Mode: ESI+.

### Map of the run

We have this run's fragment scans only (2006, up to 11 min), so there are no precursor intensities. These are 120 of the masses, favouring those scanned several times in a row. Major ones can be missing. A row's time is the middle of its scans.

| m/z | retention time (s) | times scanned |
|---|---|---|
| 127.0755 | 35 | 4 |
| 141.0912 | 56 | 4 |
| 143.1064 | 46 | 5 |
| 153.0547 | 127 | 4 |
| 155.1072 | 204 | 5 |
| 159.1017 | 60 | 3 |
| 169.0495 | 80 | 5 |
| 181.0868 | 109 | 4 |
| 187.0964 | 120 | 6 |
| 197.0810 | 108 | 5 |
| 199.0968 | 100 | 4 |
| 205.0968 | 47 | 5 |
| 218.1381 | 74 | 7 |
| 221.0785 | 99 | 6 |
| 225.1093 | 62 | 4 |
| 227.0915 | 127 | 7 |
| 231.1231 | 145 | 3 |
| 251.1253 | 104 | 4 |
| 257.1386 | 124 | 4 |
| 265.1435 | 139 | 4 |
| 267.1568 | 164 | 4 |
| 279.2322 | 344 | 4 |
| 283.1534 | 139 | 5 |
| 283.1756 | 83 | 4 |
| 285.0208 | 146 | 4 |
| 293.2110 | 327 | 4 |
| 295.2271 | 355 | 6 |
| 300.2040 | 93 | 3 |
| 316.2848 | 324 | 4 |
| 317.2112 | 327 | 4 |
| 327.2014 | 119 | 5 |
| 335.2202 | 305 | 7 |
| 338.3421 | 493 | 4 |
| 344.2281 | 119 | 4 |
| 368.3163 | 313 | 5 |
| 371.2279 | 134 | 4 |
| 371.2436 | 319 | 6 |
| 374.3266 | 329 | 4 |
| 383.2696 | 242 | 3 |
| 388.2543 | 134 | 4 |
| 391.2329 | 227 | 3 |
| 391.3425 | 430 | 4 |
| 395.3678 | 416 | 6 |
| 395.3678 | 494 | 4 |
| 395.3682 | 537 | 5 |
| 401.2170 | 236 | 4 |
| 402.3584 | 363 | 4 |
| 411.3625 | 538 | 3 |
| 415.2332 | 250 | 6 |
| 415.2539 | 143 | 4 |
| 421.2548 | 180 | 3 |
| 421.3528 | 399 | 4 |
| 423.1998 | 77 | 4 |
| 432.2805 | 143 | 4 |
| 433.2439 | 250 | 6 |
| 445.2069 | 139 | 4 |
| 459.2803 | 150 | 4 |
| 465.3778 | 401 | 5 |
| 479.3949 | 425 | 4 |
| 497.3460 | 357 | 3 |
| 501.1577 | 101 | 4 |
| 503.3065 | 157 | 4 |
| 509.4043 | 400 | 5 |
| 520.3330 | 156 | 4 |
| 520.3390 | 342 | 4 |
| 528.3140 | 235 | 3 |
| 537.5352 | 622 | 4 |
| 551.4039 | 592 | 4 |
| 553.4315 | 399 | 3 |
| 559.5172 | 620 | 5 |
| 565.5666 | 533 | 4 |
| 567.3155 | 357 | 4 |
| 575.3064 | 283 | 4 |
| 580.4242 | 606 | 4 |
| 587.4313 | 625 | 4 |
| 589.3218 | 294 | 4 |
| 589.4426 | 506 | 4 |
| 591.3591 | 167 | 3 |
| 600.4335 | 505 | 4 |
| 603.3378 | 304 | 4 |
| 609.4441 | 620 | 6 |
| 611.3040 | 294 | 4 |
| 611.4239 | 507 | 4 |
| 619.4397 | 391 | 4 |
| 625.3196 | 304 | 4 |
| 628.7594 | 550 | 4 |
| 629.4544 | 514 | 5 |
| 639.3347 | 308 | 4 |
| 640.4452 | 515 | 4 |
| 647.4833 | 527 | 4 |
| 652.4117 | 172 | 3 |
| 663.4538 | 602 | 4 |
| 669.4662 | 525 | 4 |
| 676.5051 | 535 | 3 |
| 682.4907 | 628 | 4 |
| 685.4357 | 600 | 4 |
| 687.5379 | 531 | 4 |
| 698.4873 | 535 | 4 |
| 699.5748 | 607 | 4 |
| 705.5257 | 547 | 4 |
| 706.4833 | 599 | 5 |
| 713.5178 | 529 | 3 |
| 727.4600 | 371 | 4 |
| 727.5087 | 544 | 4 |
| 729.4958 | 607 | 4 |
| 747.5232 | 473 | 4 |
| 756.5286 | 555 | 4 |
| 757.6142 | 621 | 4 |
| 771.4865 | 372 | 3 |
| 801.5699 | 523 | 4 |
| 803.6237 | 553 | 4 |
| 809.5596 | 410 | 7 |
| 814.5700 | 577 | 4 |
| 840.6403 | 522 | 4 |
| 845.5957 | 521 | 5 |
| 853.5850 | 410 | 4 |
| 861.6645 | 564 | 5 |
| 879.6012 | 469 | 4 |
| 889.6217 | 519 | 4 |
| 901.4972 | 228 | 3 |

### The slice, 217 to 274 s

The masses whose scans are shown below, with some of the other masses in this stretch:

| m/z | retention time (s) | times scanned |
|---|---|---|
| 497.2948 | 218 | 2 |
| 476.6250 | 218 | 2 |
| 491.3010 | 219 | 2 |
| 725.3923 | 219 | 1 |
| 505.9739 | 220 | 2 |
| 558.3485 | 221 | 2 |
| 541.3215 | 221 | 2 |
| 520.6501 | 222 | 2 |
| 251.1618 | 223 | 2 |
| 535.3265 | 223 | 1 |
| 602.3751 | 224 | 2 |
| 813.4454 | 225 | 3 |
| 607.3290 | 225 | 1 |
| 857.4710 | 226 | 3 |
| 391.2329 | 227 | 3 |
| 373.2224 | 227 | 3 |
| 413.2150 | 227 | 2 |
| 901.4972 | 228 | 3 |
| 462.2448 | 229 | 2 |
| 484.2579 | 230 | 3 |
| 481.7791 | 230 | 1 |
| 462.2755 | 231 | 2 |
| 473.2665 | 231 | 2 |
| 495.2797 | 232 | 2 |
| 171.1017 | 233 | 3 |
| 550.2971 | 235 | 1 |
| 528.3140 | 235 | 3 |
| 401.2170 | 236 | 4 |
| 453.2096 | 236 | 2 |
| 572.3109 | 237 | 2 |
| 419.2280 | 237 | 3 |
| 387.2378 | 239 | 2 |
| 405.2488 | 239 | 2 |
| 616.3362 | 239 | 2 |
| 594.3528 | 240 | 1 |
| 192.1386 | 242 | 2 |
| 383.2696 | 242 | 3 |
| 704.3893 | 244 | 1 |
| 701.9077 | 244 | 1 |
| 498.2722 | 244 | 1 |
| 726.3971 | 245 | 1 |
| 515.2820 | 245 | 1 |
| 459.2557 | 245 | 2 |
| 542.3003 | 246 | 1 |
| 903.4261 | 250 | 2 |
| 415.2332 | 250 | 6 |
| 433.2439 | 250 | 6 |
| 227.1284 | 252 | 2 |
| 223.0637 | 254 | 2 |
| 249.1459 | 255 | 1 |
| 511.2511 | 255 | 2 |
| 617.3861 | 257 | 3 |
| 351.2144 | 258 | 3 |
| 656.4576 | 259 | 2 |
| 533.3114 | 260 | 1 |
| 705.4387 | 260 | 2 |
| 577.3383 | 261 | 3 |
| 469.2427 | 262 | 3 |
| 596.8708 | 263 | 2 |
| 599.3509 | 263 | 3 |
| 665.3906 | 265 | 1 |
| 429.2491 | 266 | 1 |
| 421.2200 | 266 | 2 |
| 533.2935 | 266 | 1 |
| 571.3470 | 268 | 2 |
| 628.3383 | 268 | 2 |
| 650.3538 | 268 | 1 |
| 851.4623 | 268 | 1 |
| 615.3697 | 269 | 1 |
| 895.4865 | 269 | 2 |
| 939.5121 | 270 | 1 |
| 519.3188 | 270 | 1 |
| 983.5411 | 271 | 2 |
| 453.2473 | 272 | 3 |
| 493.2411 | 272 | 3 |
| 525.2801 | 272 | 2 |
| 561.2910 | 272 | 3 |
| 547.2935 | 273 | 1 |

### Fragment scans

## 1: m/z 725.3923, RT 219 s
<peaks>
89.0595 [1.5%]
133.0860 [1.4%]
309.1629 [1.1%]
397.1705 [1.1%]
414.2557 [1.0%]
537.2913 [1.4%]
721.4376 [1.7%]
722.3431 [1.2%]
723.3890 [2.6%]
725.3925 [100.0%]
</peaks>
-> Low-mass fragments fit 133.0860 C6H13O3+, 89.0595 C4H9O2+. Often a marker: 133.0860 (polyethylene glycol unit), 89.0595 (polyethylene glycol unit); isomers are possible. No formula scored well. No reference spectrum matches.

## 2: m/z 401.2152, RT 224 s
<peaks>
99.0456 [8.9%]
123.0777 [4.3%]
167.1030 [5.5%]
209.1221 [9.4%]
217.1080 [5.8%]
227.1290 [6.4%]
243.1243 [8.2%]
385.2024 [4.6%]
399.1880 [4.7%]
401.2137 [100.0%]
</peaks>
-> No formula scored well. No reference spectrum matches.

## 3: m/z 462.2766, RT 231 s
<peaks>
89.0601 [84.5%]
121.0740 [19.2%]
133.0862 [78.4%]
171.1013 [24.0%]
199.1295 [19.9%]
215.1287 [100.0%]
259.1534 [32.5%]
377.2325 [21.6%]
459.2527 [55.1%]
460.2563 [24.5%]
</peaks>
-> Low-mass fragments fit 171.1013 C9H15O3+, 133.0862 C6H13O3+, 89.0601 C4H9O2+. Often a marker: 133.0862 (polyethylene glycol unit), 89.0601 (polyethylene glycol unit); isomers are possible. No formula scored well. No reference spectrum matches.

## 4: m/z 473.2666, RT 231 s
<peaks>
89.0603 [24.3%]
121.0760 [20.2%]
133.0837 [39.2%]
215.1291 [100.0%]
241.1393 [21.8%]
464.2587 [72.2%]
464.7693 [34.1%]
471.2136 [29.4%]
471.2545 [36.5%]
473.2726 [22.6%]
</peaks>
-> Low-mass fragments fit 121.0760 C7H9N2+. No formula scored well. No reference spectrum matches.

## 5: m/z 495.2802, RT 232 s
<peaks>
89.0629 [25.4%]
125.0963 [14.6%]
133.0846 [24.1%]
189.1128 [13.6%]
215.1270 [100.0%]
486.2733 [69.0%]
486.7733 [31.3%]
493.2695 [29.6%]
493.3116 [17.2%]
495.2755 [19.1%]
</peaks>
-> Tentative composition C23H43O11+. This scan alone may not settle the call. Some main peaks are unassigned, so the spectrum may be mixed.

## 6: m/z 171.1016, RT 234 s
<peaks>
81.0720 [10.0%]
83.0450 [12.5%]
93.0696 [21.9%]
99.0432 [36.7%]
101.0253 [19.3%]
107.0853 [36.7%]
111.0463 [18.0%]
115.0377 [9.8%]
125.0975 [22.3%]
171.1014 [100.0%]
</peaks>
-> The ion is C9H15O3+. This scan alone may not settle the call.

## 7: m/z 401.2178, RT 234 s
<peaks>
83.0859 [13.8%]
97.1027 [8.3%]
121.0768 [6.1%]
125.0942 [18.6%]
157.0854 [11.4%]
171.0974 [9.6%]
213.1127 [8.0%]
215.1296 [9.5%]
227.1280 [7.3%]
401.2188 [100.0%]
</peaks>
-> Tentative composition C20H33O8+. This scan alone may not settle the call.

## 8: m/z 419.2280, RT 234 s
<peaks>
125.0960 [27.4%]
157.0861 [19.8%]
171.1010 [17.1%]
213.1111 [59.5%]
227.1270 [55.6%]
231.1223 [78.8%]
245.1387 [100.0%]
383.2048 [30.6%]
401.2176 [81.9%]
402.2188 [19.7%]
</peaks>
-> Tentative composition C20H35O9+.
Fragment ions:
  125.0960 = C8H13O+
  157.0861 = C8H13O3+
  171.1010 = C9H15O3+
  231.1223 = C11H19O5+ (C9H16O4 lost)
  245.1387 = C12H21O5+ (C8H14O4 lost)
  401.2176 = C20H33O8+ (H2O lost)

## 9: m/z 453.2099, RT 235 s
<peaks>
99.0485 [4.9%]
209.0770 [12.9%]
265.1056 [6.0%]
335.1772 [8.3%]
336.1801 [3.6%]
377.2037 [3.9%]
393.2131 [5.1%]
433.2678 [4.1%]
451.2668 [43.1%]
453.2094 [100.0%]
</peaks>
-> Tentative composition C21H34NaO9+. Another ion of the same compound would help confirm this.

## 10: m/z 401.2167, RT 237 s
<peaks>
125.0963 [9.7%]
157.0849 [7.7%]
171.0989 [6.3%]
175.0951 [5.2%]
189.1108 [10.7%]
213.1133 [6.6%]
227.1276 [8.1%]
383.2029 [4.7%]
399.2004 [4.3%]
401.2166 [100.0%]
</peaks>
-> Tentative composition C20H33O8+.

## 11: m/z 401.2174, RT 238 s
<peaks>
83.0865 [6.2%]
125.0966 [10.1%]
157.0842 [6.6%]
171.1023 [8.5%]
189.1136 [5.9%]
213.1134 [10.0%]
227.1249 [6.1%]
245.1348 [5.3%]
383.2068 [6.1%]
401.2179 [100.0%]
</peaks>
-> Tentative composition C20H33O8+.

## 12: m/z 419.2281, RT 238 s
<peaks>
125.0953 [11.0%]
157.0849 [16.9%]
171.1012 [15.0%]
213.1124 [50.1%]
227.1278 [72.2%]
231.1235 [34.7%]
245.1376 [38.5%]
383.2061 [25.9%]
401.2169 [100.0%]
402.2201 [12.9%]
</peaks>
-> Tentative composition C20H35O9+.
Fragment ions:
  125.0953 = C8H13O+
  171.1012 = C9H15O3+
  213.1124 = C11H17O4+
  227.1278 = C12H19O4+ (C8H16O5 lost)
  231.1235 = C11H19O5+ (C9H16O4 lost)
  245.1376 = C12H21O5+ (C8H14O4 lost)
  383.2061 = C20H31O7+ (2 H2O lost)
  401.2169 = C20H33O8+ (H2O lost)

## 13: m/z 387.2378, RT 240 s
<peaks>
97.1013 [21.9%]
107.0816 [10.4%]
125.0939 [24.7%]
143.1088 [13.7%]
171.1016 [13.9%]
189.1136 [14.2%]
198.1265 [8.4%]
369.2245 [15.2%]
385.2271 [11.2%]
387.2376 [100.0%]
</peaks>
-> Tentative composition C20H35O7+.

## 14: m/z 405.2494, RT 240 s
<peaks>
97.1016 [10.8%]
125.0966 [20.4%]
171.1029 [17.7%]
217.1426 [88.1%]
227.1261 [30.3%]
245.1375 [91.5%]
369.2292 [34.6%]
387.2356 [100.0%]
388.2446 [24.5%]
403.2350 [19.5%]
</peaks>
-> Tentative composition C20H37O8+. This scan alone may not settle the call.

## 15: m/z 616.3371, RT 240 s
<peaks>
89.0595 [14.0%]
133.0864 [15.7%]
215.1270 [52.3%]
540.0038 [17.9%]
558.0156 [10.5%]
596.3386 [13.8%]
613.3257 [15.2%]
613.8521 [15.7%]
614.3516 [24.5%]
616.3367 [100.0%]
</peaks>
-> Low-mass fragments fit 133.0864 C6H13O3+, 89.0595 C4H9O2+. Often a marker: 133.0864 (polyethylene glycol unit), 89.0595 (polyethylene glycol unit); isomers are possible. No formula scored well. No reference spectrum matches.

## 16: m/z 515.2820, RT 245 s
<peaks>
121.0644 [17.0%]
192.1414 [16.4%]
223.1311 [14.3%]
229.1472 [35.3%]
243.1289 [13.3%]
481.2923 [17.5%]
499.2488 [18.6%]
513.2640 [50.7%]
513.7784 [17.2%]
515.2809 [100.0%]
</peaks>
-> Low-mass fragments fit 121.0644 C8H9O+. No formula scored well. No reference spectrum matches.

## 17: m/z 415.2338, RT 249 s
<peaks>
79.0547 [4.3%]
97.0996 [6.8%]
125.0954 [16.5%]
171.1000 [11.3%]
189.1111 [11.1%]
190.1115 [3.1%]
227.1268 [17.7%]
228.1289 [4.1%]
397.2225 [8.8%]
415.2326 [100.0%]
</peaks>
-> Tentative composition C21H35O8+. Another ion of the same compound would help confirm this.

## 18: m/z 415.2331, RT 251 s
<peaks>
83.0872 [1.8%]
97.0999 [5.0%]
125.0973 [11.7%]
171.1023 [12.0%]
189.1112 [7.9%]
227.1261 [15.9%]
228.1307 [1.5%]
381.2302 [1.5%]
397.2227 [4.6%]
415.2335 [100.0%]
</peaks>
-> Tentative composition C21H35O8+. Another ion of the same compound would help confirm this.

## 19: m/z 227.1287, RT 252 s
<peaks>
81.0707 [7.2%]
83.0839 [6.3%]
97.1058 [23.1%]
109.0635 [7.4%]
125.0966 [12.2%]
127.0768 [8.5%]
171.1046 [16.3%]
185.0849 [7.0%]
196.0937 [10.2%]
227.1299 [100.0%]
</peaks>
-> Neutral losses: C6H10O4 to 81.0707. Low-mass fragments fit 125.0966 C8H13O+. No formula scored well. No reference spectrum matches.

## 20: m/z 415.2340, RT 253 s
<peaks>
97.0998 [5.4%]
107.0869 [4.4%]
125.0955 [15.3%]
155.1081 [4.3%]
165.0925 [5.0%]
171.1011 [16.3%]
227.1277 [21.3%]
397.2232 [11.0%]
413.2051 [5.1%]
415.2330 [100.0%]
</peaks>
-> Tentative composition C21H35O8+. Another ion of the same compound would help confirm this.

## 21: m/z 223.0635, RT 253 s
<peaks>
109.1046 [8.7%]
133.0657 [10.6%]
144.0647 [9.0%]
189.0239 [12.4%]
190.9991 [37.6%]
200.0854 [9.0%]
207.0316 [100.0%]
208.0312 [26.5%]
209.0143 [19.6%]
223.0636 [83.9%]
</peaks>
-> Likely siloxane background ion. This scan alone may not settle the call.

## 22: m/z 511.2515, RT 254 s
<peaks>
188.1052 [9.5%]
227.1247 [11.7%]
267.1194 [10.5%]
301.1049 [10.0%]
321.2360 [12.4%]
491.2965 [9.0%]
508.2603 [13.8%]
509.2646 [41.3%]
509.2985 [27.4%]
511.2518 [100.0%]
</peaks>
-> Tentative composition C24H40NaO10+. Another ion of the same compound would help confirm this.

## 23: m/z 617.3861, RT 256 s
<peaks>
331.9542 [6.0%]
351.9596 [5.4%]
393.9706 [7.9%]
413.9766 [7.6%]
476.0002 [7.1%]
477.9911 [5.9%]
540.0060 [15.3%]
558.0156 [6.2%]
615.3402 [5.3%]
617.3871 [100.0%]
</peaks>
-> Tentative composition C30H58NaO11+. This scan alone may not settle the call.

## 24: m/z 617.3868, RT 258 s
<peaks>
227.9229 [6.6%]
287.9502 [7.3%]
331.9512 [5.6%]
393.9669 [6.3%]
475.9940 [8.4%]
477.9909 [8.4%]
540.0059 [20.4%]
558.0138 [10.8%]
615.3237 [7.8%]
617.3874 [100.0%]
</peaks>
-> Tentative composition C30H58NaO11+. This scan alone may not settle the call.

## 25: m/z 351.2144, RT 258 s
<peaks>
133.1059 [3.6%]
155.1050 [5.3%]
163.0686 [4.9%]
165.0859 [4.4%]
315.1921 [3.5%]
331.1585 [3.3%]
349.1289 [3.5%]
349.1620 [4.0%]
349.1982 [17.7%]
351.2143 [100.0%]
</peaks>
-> Tentative composition C18H32NaO5+. This scan alone may not settle the call.

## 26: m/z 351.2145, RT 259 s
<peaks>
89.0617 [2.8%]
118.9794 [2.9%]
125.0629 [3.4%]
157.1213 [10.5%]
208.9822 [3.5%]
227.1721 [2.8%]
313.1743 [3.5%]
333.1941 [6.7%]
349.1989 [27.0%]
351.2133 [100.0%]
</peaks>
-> Tentative composition C18H32NaO5+. This scan alone may not settle the call.

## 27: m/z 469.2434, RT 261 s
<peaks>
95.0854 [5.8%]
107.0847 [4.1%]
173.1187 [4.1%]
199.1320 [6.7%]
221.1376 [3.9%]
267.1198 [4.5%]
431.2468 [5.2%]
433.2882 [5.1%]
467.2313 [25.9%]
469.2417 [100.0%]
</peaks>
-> Low-mass fragments fit 95.0854 C7H11+. No formula scored well. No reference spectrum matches.

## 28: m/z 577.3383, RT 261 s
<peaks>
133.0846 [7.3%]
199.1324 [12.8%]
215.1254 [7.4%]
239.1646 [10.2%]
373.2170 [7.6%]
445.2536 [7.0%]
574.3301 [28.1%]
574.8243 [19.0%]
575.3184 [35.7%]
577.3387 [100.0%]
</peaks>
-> Tentative composition C32H49O9+. This scan alone may not settle the call.

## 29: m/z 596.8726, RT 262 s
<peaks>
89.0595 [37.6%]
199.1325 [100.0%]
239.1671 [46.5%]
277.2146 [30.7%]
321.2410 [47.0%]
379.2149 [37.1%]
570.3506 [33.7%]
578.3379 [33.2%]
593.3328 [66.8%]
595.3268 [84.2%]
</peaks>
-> Low-mass fragments fit 89.0595 C4H9O2+. Often a marker: 89.0595 (polyethylene glycol unit); isomers are possible. No formula scored well. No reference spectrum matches.

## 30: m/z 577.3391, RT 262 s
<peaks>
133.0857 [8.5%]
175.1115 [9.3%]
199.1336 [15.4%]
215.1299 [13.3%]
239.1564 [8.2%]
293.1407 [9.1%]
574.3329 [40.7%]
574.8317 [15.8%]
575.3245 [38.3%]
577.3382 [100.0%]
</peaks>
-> Tentative composition C32H49O9+. This scan alone may not settle the call.

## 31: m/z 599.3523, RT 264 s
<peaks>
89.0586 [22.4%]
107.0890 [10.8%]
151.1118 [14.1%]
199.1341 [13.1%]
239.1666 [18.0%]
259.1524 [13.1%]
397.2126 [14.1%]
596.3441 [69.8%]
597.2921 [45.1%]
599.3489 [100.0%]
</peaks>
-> Low-mass fragments fit 151.1118 C10H15O+. No formula scored well. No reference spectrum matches.

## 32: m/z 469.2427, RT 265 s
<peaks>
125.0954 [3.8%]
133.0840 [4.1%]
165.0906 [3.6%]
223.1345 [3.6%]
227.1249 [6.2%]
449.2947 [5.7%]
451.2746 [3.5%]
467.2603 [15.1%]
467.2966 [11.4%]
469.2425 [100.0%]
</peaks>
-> Tentative composition C23H34N4NaO5+. Another ion of the same compound would help confirm this.

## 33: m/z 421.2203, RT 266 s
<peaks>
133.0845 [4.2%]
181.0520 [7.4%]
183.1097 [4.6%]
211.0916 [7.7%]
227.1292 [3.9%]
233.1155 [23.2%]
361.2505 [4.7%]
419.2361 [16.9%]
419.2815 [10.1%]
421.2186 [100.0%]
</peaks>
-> Tentative composition C21H34NaO7+. This scan alone may not settle the call.

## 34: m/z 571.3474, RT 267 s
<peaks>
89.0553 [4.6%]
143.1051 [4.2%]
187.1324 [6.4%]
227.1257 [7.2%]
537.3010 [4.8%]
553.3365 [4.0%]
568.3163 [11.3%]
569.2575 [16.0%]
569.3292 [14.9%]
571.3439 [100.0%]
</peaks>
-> Neutral losses: H2O to 553.3365. No formula scored well. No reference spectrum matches.

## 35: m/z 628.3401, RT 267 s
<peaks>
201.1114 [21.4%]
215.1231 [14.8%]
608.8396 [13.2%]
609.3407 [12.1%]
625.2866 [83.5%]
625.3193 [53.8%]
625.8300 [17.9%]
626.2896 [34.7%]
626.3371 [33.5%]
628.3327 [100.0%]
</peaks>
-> No formula scored well. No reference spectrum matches.

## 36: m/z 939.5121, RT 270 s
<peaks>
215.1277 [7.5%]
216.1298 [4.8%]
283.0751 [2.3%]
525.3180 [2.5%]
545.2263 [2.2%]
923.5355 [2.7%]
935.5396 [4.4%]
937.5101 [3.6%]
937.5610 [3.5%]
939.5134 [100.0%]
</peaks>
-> No formula scored well. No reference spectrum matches.

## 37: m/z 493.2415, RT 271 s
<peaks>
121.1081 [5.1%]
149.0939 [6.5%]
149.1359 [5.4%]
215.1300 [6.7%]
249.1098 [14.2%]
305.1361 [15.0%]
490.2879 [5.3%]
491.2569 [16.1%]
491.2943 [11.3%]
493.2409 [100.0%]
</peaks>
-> Tentative composition C24H38NaO9+. Another ion of the same compound would help confirm this.

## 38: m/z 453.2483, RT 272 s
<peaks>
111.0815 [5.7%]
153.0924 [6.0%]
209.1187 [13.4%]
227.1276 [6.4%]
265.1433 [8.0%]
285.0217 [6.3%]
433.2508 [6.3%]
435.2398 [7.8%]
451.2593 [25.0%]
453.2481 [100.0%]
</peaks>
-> Tentative composition C24H37O8+. Another ion of the same compound would help confirm this.

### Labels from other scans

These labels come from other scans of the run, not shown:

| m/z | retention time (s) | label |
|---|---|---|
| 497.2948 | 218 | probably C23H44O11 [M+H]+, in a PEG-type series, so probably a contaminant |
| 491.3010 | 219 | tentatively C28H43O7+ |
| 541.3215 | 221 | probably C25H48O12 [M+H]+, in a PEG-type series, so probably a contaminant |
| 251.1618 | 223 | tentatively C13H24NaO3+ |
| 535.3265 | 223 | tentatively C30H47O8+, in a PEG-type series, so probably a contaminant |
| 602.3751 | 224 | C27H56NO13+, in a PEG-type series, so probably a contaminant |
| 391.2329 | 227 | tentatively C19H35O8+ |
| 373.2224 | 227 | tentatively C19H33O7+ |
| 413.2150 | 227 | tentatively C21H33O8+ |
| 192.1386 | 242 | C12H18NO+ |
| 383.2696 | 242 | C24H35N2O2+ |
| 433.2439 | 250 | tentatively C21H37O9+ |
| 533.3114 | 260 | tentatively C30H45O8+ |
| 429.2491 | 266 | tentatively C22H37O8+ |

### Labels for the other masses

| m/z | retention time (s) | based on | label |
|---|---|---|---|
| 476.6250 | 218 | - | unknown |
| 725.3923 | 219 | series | probably an ethoxylated polymer, in a series with steps of C2H4O |
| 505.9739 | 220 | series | probably an ethoxylated polymer, in a series with steps of C2H4O |
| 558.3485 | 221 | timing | probably [M+NH4]+ of the molecule that gives 541.3215 (C25H48O12), in a PEG-type series, so probably a contaminant |
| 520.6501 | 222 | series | probably an ethoxylated polymer, in a series with steps of C2H4O |
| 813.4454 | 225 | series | probably an ethoxylated polymer, in a series with steps of C2H4O |
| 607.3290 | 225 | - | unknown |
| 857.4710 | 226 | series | probably an ethoxylated polymer, in a series with steps of C2H4O |
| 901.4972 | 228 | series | probably an ethoxylated polymer, in a series with steps of C2H4O |
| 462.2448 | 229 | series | probably an ethoxylated polymer, in a series with steps of C2H4O |
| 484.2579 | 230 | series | probably an ethoxylated polymer, in a series with steps of C2H4O |
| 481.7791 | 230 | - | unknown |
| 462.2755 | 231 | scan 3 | unknown |
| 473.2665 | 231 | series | probably an ethoxylated polymer, in a series with steps of C2H4O |
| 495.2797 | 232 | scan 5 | tentatively C23H43O11+ (the spectrum may be mixed), in a PEG-type series, so probably a contaminant |
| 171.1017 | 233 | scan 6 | probably C9H15O3+ |
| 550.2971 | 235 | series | probably an ethoxylated polymer, in a series with steps of C2H4O |
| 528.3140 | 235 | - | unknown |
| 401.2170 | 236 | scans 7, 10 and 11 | tentatively C20H33O8+ |
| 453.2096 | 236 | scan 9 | tentatively C21H34NaO9+ |
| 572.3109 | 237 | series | probably an ethoxylated polymer, in a series with steps of C2H4O |
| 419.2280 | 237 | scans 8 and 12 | tentatively C20H35O9+ |
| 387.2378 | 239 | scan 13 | tentatively C20H35O7+ |
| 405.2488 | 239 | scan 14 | tentatively C20H37O8+ |
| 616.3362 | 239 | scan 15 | unknown |
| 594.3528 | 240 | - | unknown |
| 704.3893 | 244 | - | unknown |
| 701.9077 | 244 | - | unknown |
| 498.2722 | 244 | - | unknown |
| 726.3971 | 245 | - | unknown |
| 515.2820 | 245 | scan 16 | unknown |
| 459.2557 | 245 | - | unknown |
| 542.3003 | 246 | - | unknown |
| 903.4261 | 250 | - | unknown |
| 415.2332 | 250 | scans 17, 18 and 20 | tentatively C21H35O8+ |
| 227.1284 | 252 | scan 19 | unknown |
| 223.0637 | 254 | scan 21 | probably a siloxane background ion |
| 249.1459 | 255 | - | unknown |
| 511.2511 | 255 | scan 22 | tentatively C24H40NaO10+ |
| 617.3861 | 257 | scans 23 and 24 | tentatively C30H58NaO11+ |
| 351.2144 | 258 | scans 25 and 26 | tentatively C18H32NaO5+ |
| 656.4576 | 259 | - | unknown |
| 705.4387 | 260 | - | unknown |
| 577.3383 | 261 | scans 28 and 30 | tentatively C32H49O9+ |
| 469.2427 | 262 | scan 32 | tentatively C23H34N4NaO5+ |
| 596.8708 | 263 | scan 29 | unknown |
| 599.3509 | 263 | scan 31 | unknown |
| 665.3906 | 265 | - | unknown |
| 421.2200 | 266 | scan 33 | tentatively C21H34NaO7+ |
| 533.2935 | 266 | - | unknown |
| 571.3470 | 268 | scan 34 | unknown |
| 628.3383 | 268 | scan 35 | unknown |
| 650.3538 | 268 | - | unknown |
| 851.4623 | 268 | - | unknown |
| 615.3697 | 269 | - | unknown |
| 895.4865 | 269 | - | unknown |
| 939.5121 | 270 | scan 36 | unknown |
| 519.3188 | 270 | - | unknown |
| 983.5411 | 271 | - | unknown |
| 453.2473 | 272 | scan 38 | tentatively C24H37O8+ |
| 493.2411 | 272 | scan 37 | tentatively C24H38NaO9+ |
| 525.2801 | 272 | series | probably an ethoxylated polymer, in a series with steps of C2H4O |
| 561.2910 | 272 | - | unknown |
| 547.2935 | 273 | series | probably an ethoxylated polymer, in a series with steps of C2H4O |

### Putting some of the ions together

- At 221 s, 2 masses probably come from one molecule, C25H48O12, in a PEG-type series, so probably a contaminant: 541.3215 [M+H]+ and 558.3485 [M+NH4]+.